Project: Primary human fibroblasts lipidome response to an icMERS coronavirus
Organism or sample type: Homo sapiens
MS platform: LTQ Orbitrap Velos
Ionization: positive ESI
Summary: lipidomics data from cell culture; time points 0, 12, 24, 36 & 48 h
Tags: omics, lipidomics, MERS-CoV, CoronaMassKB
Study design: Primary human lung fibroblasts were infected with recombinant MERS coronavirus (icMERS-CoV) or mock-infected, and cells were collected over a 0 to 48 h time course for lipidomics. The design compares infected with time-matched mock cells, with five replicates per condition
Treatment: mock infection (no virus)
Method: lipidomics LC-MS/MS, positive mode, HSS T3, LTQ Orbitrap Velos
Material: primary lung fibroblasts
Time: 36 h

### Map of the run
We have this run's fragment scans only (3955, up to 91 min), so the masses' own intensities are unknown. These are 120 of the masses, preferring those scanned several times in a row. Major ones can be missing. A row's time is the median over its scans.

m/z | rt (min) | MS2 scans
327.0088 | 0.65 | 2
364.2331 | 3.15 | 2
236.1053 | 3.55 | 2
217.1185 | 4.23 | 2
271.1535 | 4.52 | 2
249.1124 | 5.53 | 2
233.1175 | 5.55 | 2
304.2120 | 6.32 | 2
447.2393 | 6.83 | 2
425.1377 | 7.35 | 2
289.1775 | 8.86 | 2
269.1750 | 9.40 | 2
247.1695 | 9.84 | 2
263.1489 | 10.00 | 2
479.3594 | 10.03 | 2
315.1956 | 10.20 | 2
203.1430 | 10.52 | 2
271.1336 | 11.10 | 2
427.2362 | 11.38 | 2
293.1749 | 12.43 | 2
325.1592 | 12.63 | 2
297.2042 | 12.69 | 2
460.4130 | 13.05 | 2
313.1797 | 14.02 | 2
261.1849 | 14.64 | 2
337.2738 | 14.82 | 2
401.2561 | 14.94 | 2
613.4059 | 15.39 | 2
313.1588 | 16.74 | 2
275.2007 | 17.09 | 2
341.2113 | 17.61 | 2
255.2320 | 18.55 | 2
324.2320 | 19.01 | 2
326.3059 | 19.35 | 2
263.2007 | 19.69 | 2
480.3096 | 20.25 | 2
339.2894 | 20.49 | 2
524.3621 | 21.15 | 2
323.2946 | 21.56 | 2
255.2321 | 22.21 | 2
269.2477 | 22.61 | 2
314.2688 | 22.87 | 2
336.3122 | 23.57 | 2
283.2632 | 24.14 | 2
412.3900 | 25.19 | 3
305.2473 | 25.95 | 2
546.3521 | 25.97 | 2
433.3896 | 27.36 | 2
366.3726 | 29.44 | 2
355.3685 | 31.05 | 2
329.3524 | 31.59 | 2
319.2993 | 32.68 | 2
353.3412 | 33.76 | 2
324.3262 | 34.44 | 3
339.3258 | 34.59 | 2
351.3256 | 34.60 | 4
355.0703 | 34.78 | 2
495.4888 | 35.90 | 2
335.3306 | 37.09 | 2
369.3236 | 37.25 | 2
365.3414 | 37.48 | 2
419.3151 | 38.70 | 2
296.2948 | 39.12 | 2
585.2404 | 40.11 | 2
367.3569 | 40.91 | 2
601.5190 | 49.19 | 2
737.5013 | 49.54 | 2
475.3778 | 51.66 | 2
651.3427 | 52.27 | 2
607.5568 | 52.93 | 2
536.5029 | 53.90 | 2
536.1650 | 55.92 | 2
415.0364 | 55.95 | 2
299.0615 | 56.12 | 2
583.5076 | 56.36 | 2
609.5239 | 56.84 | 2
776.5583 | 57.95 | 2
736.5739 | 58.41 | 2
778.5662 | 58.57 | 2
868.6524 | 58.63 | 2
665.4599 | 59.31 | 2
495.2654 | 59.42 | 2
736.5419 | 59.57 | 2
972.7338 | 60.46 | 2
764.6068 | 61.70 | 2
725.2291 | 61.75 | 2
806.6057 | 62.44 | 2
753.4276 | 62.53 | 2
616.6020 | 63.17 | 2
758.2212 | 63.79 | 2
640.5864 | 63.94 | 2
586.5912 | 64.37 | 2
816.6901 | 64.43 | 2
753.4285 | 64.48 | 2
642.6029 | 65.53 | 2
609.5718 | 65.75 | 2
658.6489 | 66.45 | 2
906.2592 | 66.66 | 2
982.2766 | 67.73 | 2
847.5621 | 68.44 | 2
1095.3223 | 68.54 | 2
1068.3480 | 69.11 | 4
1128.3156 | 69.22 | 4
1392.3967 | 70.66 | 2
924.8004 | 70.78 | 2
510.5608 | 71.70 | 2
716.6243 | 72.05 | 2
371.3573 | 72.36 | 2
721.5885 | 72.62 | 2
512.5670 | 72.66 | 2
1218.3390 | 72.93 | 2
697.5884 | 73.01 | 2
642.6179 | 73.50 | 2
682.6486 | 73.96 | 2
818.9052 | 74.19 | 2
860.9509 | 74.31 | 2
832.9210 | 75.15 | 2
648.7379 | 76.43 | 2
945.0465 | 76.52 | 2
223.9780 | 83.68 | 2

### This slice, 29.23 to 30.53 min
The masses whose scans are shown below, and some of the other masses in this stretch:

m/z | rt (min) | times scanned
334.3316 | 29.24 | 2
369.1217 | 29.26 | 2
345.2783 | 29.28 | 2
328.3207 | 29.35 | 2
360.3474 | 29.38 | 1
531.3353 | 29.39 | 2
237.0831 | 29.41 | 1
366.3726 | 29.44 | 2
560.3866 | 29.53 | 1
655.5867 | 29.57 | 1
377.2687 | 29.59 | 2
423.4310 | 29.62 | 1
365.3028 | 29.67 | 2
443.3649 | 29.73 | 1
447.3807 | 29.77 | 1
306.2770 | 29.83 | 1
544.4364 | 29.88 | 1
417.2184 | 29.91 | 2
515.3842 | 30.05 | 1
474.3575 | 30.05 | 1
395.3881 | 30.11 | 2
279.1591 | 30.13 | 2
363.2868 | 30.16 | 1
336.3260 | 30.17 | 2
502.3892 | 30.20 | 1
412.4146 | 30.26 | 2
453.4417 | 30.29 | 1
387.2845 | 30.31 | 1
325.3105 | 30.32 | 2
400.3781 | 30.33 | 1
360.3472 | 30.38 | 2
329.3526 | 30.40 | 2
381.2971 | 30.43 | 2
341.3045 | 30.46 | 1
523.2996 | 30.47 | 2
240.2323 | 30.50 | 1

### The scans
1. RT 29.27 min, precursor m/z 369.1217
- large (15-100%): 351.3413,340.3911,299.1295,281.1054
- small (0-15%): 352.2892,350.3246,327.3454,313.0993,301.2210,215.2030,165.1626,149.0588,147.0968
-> Reads as siloxane background ion. This scan alone may not settle the call.

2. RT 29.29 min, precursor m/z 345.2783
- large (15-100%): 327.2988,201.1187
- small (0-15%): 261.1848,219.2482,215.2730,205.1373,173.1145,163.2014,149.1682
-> The ion is C23H37O2+. This scan alone may not settle the call. Much of the strong signal is not assigned to this ion.

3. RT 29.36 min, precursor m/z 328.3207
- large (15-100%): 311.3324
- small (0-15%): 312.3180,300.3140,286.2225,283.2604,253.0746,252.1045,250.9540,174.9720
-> The ion is C20H42NO2+. Much of the strong signal is not assigned to this ion.

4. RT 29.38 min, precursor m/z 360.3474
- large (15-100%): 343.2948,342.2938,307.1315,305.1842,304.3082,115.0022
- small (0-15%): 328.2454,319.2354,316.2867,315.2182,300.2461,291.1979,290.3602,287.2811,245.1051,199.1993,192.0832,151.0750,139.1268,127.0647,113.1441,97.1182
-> Tentative composition C21H46NO3+. This scan alone may not settle the call. Much of the strong signal is not assigned to this ion.

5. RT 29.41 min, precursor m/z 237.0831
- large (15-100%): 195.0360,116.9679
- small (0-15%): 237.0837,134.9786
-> Reads as inorganic or metal-containing ion.

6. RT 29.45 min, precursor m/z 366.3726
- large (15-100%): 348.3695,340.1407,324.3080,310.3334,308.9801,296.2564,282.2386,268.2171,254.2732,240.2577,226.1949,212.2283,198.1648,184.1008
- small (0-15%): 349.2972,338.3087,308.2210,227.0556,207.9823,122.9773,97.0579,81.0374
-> The ion is C24H48NO+. This scan alone may not settle the call. Much of the strong signal is not assigned to this ion.

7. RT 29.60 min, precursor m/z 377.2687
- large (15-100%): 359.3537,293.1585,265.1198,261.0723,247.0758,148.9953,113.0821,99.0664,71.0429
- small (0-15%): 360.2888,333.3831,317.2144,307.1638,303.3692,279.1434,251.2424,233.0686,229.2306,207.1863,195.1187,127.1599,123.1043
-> Tentative composition C23H37O4+. This scan alone may not settle the call. Much of the strong signal is not assigned to this ion.

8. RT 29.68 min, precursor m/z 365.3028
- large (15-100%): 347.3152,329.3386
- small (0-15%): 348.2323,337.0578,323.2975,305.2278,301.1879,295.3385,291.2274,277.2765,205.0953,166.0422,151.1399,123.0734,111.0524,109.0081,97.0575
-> Tentative composition C21H42NaO3+. Another ion of the same compound would help confirm this. Much of the strong signal is not assigned to this ion.

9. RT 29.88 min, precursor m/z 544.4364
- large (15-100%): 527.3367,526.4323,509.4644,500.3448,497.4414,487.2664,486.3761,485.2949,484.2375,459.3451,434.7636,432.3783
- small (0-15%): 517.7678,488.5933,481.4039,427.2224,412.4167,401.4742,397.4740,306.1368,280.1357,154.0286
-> Tentative composition C34H58NO4+. Much of the strong signal is not assigned to this ion.

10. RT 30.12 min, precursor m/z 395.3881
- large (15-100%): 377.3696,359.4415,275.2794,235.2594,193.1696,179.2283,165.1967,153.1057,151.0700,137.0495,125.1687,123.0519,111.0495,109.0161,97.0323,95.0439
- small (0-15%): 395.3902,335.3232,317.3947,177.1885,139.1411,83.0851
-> The ion is C26H51O2+. This scan alone may not settle the call. Much of the strong signal is not assigned to this ion.

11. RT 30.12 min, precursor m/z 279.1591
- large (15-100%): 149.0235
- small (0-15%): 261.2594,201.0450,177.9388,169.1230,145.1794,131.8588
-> C16H23O4+; most likely C16H22O4 as [M+H]+. No structure assigned.
Possible structures for C16H22O4 [M+H]+ (probability):
- Dibutyl phthalate, CCCCOC(=O)c1ccccc1C(=O)OCCCC: 35%
- Diisobutyl phthalate, CC(C)COC(=O)c1ccccc1C(=O)OCC(C)C: 6%
- Octyl hydrogen phthalate, CCCCCCCCOC(=O)c1ccccc1C(=O)O: 6%
- 2-Methyl butyl propyl phthalate, CCCOC(=O)c1ccccc1C(=O)OCC(C)CC: 3%
- not listed: 50%
Peaks:
- 149.0235 C8H5O3+ loss of C8H18O
- 169.1230 C10H17O2+ loss of C6H6O2

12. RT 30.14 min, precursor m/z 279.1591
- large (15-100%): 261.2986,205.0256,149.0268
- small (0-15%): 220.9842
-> The ion is C16H23O4+. This scan alone may not settle the call. Much of the strong signal is not assigned to this ion.

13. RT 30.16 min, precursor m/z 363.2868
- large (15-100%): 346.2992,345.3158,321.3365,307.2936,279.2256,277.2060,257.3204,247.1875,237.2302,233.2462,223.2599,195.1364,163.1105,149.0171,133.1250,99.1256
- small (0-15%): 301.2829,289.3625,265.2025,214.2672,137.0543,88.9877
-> Tentative composition C21H40NaO3+. Another ion of the same compound would help confirm this. Much of the strong signal is not assigned to this ion.

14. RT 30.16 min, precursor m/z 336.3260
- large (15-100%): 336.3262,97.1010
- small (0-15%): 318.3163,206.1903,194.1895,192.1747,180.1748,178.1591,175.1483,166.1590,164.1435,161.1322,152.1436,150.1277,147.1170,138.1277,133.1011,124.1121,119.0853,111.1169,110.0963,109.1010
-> C22H42NO+; most likely C22H41NO as [M+H]+. No structure assigned.
Peaks:
- 97.1010 C7H13+
- 109.1010 C8H13+
- 110.0963 C7H12N+
- 111.1169 C8H15+
- 119.0853 C9H11+
- 124.1121 C8H14N+
- 133.1011 C10H13+
- 138.1277 C9H16N+ loss of C13H26O
- 147.1170 C11H15+
- 150.1277 C10H16N+ loss of C12H26O
- 152.1436 C10H18N+ loss of C12H24O
- 161.1322 C12H17+
- 164.1435 C11H18N+ loss of C11H24O
- 166.1590 C11H20N+ loss of C11H22O
- 175.1483 C13H19+
- 178.1591 C12H20N+ loss of C10H22O
- 180.1748 C12H22N+ loss of C10H20O
- 192.1747 C13H22N+ loss of C9H20O
- 194.1895 C13H24N+ loss of C9H18O
- 206.1903 C14H24N+ loss of C8H18O
- 318.3163 C22H40N+ loss of H2O
- 336.3262 precursor

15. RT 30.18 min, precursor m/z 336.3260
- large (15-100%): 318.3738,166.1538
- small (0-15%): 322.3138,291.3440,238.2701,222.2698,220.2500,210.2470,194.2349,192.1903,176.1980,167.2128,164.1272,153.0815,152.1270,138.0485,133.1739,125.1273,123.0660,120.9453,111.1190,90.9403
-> The ion is C22H42NO+. This scan alone may not settle the call. Much of the strong signal is not assigned to this ion.

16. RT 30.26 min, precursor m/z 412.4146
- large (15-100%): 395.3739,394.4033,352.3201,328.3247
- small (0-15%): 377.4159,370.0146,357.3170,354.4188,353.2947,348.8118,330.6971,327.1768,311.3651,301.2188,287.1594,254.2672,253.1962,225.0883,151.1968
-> Tentative composition C26H54NO2+.

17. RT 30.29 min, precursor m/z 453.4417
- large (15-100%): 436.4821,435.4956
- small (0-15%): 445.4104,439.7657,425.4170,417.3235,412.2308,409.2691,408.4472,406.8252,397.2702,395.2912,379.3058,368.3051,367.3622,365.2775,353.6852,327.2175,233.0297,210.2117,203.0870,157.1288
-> Tentative composition C28H57N2O2+. This scan alone may not settle the call. Much of the strong signal is not assigned to this ion.

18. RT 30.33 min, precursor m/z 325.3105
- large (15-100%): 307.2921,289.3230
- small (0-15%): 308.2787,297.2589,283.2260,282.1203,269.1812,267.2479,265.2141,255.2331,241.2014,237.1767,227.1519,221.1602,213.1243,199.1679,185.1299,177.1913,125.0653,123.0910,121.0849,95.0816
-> Tentative composition C21H41O2+. This scan alone may not settle the call. Much of the strong signal is not assigned to this ion.

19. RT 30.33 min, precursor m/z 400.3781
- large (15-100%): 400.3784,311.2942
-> The ion is C24H50NO3+.
Peaks:
- 311.2942 C20H39O2+ loss of C4H11NO
- 400.3784 precursor

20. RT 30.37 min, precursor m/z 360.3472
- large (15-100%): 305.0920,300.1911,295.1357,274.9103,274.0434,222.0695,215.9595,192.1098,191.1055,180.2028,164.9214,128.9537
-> Tentative composition C21H46NO3+. This scan alone may not settle the call.

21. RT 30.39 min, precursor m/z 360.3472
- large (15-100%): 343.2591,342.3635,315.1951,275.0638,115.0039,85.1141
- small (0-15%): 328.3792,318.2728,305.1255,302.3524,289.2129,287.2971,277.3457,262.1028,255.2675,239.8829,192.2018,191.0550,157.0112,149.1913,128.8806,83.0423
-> Tentative composition C21H46NO3+. Much of the strong signal is not assigned to this ion.

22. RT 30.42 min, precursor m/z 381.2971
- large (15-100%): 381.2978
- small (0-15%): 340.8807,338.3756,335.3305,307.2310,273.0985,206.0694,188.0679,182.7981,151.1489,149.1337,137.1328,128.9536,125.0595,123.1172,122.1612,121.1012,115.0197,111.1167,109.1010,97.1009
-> Tentative composition C21H42NaO4+. This scan alone may not settle the call.

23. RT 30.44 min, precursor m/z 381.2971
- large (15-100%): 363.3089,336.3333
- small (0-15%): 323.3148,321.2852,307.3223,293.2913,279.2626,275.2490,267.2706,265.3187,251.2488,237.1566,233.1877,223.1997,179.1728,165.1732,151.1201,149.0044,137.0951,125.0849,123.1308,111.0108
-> Tentative composition C21H42NaO4+. This scan alone may not settle the call. Much of the strong signal is not assigned to this ion.

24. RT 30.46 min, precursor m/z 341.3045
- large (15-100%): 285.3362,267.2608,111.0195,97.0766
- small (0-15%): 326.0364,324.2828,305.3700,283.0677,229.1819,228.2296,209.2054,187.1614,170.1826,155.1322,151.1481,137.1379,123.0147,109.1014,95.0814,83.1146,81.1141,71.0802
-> Tentative composition C21H41O3+. This scan alone may not settle the call. Much of the strong signal is not assigned to this ion.

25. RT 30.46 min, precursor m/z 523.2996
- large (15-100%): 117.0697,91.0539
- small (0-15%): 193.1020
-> Formula candidates: C39H39O+ 0.66. If right, neutral C39H38O, [M+H]+. If C39H39O+: assigned product ions: 117.0697 C9H9+, 91.0539 C7H7+.

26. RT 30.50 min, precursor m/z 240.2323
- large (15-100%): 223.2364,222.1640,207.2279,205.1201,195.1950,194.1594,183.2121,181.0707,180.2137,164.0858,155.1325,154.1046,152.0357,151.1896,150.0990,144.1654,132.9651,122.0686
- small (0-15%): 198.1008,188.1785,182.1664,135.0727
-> Tentative composition C15H30NO+. May be an in-source fragment. Much of the strong signal is not assigned to this ion.

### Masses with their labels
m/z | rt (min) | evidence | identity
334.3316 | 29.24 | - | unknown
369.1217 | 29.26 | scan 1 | probably a siloxane background ion
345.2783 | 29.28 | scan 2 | probably C23H37O2+ (the spectrum may be mixed)
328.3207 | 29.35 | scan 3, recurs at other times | probably C20H42NO2+ (the spectrum may be mixed) (perhaps background, or a peak's tail)
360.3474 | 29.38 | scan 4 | tentatively C21H46NO3+ (the spectrum may be mixed)
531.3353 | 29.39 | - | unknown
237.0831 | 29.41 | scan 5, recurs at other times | probably an inorganic or metal-containing ion (perhaps background, or a peak's tail)
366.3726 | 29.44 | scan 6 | probably C24H48NO+ (the spectrum may be mixed)
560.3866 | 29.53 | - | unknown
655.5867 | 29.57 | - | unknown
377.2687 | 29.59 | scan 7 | tentatively C23H37O4+ (the spectrum may be mixed)
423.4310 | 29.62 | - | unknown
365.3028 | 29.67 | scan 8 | tentatively C21H42NaO3+ (the spectrum may be mixed)
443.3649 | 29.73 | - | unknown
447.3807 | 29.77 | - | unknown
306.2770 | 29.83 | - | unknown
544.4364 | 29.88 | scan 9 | tentatively C34H58NO4+ (the spectrum may be mixed)
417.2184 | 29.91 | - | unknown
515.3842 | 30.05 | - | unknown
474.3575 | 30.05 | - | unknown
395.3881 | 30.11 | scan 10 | probably C26H51O2+ (the spectrum may be mixed)
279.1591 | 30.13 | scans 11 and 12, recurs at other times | probably C16H22O4 [M+H]+ (perhaps background, or a peak's tail)
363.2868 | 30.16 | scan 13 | tentatively C21H40NaO3+ (the spectrum may be mixed)
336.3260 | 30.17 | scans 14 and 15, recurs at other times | probably C22H41NO [M+H]+ (perhaps background, or a peak's tail)
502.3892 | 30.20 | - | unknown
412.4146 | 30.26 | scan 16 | tentatively C26H54NO2+
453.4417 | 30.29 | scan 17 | tentatively C28H57N2O2+ (the spectrum may be mixed)
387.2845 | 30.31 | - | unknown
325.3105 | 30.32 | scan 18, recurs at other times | tentatively C21H41O2+ (the spectrum may be mixed) (perhaps background, or a peak's tail)
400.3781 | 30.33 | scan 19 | C24H50NO3+
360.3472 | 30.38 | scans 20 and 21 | tentatively C21H46NO3+
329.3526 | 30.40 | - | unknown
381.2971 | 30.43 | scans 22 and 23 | tentatively C21H42NaO4+
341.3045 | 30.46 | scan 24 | tentatively C21H41O3+ (the spectrum may be mixed)
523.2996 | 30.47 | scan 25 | unknown
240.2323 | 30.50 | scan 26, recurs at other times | tentatively C15H30NO+ (the spectrum may be mixed) (perhaps background, or a peak's tail)